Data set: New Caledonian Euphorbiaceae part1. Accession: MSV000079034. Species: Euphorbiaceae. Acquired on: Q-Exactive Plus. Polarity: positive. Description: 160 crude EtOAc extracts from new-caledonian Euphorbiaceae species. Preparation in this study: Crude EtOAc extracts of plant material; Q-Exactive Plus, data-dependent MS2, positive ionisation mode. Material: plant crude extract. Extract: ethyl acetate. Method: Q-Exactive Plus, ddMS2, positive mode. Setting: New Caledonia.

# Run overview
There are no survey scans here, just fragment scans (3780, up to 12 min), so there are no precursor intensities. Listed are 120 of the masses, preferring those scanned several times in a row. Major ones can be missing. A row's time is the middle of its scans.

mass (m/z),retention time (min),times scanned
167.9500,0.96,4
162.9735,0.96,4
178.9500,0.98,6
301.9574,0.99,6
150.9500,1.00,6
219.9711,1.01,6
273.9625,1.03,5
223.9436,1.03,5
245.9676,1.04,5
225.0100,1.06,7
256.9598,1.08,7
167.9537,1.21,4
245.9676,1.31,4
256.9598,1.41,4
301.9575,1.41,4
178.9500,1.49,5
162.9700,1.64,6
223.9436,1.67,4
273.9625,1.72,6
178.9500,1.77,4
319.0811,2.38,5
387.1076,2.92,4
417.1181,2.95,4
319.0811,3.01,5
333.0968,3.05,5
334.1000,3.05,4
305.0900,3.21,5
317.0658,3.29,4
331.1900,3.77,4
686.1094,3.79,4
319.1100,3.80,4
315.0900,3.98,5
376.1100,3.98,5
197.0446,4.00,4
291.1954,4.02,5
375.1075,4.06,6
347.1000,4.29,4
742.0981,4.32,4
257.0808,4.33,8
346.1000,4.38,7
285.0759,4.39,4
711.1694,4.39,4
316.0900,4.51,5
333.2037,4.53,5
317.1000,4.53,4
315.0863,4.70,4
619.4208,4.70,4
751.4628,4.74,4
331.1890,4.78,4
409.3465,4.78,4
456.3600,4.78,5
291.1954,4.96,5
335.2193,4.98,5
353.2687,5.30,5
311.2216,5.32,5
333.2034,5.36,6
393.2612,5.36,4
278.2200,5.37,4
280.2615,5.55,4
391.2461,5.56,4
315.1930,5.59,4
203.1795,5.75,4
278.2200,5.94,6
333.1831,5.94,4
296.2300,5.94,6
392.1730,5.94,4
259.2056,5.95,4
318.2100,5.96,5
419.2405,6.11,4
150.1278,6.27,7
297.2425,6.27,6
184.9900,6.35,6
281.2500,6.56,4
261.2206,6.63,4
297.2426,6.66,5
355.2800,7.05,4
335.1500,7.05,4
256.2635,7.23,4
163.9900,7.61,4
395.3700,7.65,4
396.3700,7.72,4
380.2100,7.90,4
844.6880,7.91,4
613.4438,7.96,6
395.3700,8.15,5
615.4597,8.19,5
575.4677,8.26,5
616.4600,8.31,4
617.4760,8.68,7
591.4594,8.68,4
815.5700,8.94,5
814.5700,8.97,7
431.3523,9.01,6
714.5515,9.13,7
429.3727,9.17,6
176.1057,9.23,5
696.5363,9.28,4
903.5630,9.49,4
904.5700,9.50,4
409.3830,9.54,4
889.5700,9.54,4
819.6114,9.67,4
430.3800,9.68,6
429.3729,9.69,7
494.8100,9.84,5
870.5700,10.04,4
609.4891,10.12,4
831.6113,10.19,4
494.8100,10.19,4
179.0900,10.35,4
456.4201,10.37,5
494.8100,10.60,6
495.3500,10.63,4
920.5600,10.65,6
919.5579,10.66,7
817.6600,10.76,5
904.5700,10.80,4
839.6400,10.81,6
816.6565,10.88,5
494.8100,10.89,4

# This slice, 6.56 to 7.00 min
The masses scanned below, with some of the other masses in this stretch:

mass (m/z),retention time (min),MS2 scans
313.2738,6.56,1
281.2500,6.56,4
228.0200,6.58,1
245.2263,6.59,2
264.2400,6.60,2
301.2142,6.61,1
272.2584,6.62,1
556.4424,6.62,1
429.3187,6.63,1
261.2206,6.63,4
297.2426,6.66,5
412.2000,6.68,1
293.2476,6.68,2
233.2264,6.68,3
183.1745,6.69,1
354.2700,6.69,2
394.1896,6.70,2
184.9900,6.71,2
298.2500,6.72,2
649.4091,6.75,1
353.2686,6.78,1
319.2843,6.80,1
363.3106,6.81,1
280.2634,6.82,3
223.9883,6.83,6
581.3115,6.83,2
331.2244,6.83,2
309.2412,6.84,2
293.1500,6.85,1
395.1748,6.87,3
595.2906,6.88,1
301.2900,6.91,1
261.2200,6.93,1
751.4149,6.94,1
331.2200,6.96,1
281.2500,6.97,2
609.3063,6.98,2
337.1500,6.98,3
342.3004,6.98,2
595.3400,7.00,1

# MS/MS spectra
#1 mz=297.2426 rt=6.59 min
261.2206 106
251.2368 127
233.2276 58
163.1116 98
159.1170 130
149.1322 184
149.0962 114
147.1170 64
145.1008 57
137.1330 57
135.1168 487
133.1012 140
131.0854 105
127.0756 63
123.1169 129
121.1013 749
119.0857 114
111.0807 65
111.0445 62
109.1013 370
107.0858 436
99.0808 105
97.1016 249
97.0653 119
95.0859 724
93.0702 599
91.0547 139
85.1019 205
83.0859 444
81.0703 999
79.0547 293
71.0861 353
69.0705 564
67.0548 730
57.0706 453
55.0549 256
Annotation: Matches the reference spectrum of FA 18:2;O: C18H32O3, ion [M+H]+. Only the carbons, unsaturation and extra oxygens of the chain are known. Class: fatty acid.
Peak assignments: 55.0549: C4H7+ | 57.0706: C4H9+ | 67.0548: C5H7+ | 69.0705: C5H9+ | 71.0861: C5H11+ | 79.0547: C6H7+ | 81.0703: C6H9+ | 83.0859: C6H11+ | 85.1019: C6H13+ | 91.0547: C7H7+ | 93.0702: C7H9+ | 95.0859: C7H11+ | 97.0653: C6H9O+ | 97.1016: C7H13+ | 99.0808: C6H11O+ | 107.0858: C8H11+ | 109.1013: C8H13+ | 111.0807: C7H11O+ | 119.0857: C9H11+ | 121.1013: C9H13+ | 123.1169: C9H15+ | 131.0854: C10H11+ | 133.1012: C10H13+ | 135.1168: C10H15+ | 137.1330: C10H17+ | 145.1008: C11H13+ | 147.1170: C11H15+ | 149.1322: C11H17+ | 159.1170: C12H15+

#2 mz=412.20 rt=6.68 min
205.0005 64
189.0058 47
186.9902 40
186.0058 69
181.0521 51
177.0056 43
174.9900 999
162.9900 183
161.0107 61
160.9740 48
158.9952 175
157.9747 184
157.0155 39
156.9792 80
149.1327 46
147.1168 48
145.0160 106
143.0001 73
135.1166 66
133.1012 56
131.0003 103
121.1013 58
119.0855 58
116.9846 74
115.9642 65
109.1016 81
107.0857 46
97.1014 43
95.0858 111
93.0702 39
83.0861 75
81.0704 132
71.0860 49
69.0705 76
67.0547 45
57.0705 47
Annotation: By mass alone: 135.1166 C10H15+, 133.1012 C10H13+, 121.1013 C9H13+, 119.0855 C9H11+, 109.1016 C8H13+, 95.0858 C7H11+, 83.0861 C6H11+, 81.0704 C6H9+, 69.0705 C5H9+.

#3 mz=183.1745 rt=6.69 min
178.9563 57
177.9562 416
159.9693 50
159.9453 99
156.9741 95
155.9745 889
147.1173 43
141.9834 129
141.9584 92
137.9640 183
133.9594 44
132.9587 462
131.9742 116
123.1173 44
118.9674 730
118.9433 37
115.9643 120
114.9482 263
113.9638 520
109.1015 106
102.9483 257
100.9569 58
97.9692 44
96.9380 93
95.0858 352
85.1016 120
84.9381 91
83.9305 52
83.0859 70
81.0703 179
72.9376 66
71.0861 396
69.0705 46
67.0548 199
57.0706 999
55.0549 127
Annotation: By mass alone: 109.1015 C8H13+, 95.0858 C7H11+, 85.1016 C6H13+, 83.0859 C6H11+, 81.0703 C6H9+, 71.0861 C5H11+, 67.0548 C5H7+.

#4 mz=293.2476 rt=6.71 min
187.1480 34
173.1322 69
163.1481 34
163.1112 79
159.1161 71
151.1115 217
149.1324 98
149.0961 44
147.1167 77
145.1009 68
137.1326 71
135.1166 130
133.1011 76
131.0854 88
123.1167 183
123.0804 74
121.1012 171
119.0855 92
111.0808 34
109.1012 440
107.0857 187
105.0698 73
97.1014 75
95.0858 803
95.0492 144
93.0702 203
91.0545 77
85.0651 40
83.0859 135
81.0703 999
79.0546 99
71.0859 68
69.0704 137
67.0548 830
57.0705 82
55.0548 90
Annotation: FA 18:3 methyl ester, C19H32O2, [M+H]+ (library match). Belongs to fatty acid ester.
Peak assignments: 55.0548: C4H7+ | 57.0705: C4H9+ | 67.0548: C5H7+ | 69.0704: C5H9+ | 71.0859: C5H11+ | 79.0546: C6H7+ | 81.0703: C6H9+ | 83.0859: C6H11+ | 85.0651: C5H9O+ | 91.0545: C7H7+ | 93.0702: C7H9+ | 95.0492: C6H7O+ | 95.0858: C7H11+ | 97.1014: C7H13+ | 105.0698: C8H9+ | 107.0857: C8H11+ | 109.1012: C8H13+ | 119.0855: C9H11+ | 121.1012: C9H13+ | 123.0804: C8H11O+ | 123.1167: C9H15+ | 131.0854: C10H11+ | 133.1011: C10H13+ | 135.1166: C10H15+ | 137.1326: C10H17+ | 145.1009: C11H13+ | 147.1167: C11H15+ | 149.0961: C10H13O+ | 149.1324: C11H17+ | 151.1115: C10H15O+ | 159.1161: C12H15+ | 163.1112: C11H15O+ | 163.1481: C12H19+

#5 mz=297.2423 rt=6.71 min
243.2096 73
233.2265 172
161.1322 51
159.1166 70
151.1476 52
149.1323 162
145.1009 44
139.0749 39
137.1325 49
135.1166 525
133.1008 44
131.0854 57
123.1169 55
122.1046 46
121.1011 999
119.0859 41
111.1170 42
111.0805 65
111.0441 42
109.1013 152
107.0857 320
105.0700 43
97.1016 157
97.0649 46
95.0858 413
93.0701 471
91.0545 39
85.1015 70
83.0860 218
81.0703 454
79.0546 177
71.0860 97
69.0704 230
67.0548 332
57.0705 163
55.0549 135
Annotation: Level 3: C18H32O3 | [M+H]+ | FA 18:2;O or isomer. Class: fatty acid.
Peak assignments: 55.0549: C4H7+ | 57.0705: C4H9+ | 67.0548: C5H7+ | 69.0704: C5H9+ | 71.0860: C5H11+ | 79.0546: C6H7+ | 81.0703: C6H9+ | 83.0860: C6H11+ | 85.1015: C6H13+ | 91.0545: C7H7+ | 93.0701: C7H9+ | 95.0858: C7H11+ | 97.0649: C6H9O+ | 97.1016: C7H13+ | 105.0700: C8H9+ | 107.0857: C8H11+ | 109.1013: C8H13+ | 111.0805: C7H11O+ | 111.1170: C8H15+ | 119.0859: C9H11+ | 121.1011: C9H13+ | 123.1169: C9H15+ | 131.0854: C10H11+ | 133.1008: C10H13+ | 135.1166: C10H15+ | 137.1325: C10H17+ | 145.1009: C11H13+ | 149.1323: C11H17+ | 159.1166: C12H15+ | 161.1322: C12H17+

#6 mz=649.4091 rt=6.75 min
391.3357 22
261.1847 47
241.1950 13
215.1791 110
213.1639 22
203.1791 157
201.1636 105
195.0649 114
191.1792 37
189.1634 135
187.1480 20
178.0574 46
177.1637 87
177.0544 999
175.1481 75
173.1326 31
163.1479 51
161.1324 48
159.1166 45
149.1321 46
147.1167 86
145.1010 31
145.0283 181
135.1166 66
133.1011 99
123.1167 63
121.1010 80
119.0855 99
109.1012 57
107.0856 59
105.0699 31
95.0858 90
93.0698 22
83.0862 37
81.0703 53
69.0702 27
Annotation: By mass alone: 163.1479 C12H19+, 147.1167 C11H15+, 135.1166 C10H15+, 133.1011 C10H13+, 123.1167 C9H15+, 121.1010 C9H13+, 119.0855 C9H11+, 109.1012 C8H13+, 107.0856 C8H11+, 95.0858 C7H11+, 81.0703 C6H9+.

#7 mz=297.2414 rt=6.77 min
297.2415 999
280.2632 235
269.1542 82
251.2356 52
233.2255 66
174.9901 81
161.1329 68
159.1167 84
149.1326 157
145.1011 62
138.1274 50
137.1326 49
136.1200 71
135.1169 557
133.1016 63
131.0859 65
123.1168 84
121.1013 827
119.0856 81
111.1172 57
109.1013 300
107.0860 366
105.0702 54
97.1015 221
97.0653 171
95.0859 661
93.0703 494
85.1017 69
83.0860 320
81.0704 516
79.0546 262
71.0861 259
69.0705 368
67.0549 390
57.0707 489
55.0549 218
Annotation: Tentative: FA 18:2;O (C18H32O3, [M+H]+). Only the carbons, unsaturation and extra oxygens of the chain are known. Class: fatty acid.
Peak assignments: 55.0549: C4H7+ | 57.0707: C4H9+ | 67.0549: C5H7+ | 69.0705: C5H9+ | 71.0861: C5H11+ | 79.0546: C6H7+ | 81.0704: C6H9+ | 83.0860: C6H11+ | 85.1017: C6H13+ | 93.0703: C7H9+ | 95.0859: C7H11+ | 97.0653: C6H9O+ | 97.1015: C7H13+ | 105.0702: C8H9+ | 107.0860: C8H11+ | 109.1013: C8H13+ | 111.1172: C8H15+ | 119.0856: C9H11+ | 121.1013: C9H13+ | 123.1168: C9H15+ | 131.0859: C10H11+ | 133.1016: C10H13+ | 135.1169: C10H15+ | 137.1326: C10H17+ | 145.1011: C11H13+ | 149.1326: C11H17+ | 159.1167: C12H15+ | 161.1329: C12H17+ | 297.2415: C18H33O3+ (precursor)

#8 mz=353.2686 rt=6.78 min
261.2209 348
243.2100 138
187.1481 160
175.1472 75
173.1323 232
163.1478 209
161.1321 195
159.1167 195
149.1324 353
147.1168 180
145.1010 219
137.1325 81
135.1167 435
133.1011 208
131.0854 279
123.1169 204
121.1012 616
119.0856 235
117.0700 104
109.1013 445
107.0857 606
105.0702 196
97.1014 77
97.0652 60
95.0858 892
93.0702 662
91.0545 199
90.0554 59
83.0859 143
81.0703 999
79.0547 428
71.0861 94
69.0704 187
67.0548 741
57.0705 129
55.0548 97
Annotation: [M+H]+ of MG 18:3, C21H36O4; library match, given at the level the spectrum supports. Class: monoacylglycerol.
Peak assignments: 55.0548: C4H7+ | 57.0705: C4H9+ | 67.0548: C5H7+ | 69.0704: C5H9+ | 79.0547: C6H7+ | 81.0703: C6H9+ | 83.0859: C6H11+ | 91.0545: C7H7+ | 93.0702: C7H9+ | 95.0858: C7H11+ | 97.1014: C7H13+ | 105.0702: C8H9+ | 107.0857: C8H11+ | 109.1013: C8H13+ | 117.0700: C9H9+ | 119.0856: C9H11+ | 121.1012: C9H13+ | 123.1169: C9H15+ | 131.0854: C10H11+ | 133.1011: C10H13+ | 135.1167: C10H15+ | 137.1325: C10H17+ | 145.1010: C11H13+ | 147.1168: C11H15+ | 149.1324: C11H17+ | 159.1167: C12H15+ | 161.1321: C12H17+ | 163.1478: C12H19+ | 173.1323: C13H17+ | 187.1481: C14H19+ | 261.2209: C18H29O+ loss of C3H8O3

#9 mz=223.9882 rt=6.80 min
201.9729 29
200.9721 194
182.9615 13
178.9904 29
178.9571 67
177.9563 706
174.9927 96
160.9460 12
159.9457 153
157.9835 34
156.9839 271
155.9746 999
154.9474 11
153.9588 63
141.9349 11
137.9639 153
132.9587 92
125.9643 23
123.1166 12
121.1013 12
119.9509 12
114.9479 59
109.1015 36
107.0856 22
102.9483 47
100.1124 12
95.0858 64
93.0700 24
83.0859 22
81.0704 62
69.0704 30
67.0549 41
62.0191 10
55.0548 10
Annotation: Likely inorganic or metal-containing ion. Estimated probability 0.80.

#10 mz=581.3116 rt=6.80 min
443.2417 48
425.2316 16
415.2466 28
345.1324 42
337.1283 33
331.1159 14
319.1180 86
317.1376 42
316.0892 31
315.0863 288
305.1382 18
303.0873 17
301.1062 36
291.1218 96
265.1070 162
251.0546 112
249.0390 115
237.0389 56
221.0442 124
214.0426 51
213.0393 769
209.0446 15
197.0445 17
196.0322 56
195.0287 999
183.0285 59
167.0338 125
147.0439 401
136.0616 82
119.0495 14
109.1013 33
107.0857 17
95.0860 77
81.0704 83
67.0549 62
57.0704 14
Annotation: By mass alone: 136.0616 C5H6N5+, 95.0860 C7H11+, 81.0704 C6H9+, 67.0549 C5H7+.

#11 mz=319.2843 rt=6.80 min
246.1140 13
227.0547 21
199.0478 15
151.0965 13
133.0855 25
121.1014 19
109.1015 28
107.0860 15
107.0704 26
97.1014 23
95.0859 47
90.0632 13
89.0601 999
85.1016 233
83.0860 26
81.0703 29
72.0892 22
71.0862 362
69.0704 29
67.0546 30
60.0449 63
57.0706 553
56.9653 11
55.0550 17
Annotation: Neutral formula C18H38O4 ([M+H]+); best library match Triethylene Glycol Monododecyl Ether, SMILES CCCCCCCCCCCCOCCOCCOCCO. The spectrum does not place double bonds or branches.
Peak assignments: 57.0706: C4H9+ | 69.0704: C5H9+ | 71.0862: C5H11+ | 85.1016: C6H13+ | 151.0965: C6H15O4+

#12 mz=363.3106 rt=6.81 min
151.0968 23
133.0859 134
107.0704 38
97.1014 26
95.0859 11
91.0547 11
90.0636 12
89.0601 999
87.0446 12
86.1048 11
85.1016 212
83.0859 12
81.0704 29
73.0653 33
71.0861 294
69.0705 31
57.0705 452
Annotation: By mass alone: 133.0859 C6H13O3+, 89.0601 C4H9O2+, 85.1016 C6H13+, 71.0861 C5H11+. Often a marker: 89.0601 (polyethylene glycol unit); isomers are possible.

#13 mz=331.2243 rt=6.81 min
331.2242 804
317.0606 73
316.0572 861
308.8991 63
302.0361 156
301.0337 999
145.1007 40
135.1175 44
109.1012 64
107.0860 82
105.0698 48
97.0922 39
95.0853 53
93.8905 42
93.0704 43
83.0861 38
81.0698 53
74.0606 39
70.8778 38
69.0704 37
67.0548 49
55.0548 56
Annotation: By mass alone: 109.1012 C8H13+, 107.0860 C8H11+, 95.0853 C7H11+, 81.0698 C6H9+, 55.0548 C4H7+.

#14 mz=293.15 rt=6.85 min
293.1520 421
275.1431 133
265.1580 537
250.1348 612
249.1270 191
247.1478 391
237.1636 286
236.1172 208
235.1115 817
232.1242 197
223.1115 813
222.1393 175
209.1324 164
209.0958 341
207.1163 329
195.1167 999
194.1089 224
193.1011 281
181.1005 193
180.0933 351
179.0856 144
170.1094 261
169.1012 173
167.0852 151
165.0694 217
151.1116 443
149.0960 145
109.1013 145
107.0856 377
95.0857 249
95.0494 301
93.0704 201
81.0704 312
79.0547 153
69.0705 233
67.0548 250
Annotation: By mass alone: 169.1012 C13H13+, 151.1116 C10H15O+, 149.0960 C10H13O+, 109.1013 C8H13+, 107.0856 C8H11+, 95.0857 C7H11+, 95.0494 C6H7O+, 93.0704 C7H9+, 81.0704 C6H9+, 79.0547 C6H7+, 69.0705 C5H9+, 67.0548 C5H7+.

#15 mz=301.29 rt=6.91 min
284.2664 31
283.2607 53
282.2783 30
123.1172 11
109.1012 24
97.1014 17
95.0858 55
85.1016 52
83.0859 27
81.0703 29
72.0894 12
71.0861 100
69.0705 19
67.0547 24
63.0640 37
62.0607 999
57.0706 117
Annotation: By mass alone: 95.0858 C7H11+, 85.1016 C6H13+, 71.0861 C5H11+, 62.0607 C2H8NO+.

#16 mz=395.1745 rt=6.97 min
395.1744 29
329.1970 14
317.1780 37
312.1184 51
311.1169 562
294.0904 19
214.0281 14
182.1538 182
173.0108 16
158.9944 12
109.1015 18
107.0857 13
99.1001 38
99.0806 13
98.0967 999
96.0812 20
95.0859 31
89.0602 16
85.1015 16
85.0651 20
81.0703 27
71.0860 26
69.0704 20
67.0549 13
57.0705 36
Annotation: By mass alone: 98.0967 C6H12N+.

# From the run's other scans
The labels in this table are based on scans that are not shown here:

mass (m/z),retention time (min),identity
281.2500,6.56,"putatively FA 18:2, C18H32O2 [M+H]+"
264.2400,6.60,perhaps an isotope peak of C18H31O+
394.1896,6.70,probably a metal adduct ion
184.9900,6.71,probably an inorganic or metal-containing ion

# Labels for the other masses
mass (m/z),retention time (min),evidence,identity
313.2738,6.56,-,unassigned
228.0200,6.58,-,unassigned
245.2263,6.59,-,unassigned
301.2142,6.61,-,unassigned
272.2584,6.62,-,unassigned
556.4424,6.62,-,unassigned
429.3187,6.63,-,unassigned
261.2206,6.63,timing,probably [M+H-2H2O]+ of the molecule that gives 297.2426 (putatively FA 18:2;O)
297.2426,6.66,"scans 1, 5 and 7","putatively FA 18:2;O, C18H32O3 [M+H]+"
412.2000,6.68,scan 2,unassigned
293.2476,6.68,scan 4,"putatively FA 18:3 methyl ester, C19H32O2 [M+H]+"
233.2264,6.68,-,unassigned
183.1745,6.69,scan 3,unassigned
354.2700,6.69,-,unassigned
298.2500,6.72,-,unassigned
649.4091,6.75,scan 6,unassigned
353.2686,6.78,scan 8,"putatively MG 18:3, C21H36O4 [M+H]+"
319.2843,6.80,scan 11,"putatively Triethylene Glycol Monododecyl Ether or an isomer, C18H38O4 [M+H]+, usually a lab contaminant"
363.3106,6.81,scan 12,unassigned
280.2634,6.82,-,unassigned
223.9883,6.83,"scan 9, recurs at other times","probably an inorganic or metal-containing ion (perhaps background, or a peak's tail)"
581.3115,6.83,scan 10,unassigned
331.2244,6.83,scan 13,unassigned
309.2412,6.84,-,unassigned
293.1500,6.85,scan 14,unassigned
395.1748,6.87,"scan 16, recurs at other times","unassigned (perhaps background, or a peak's tail)"
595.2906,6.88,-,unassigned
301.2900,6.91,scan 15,unassigned
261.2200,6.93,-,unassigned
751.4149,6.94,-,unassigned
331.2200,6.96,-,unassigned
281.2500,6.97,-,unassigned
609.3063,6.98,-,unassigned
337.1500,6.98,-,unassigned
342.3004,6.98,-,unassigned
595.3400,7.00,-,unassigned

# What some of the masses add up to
- At 6.66 min, 2 masses probably come from one molecule, putatively FA 18:2;O (C18H32O3): 297.2426 [M+H]+ and 261.2206 [M+H-2H2O]+.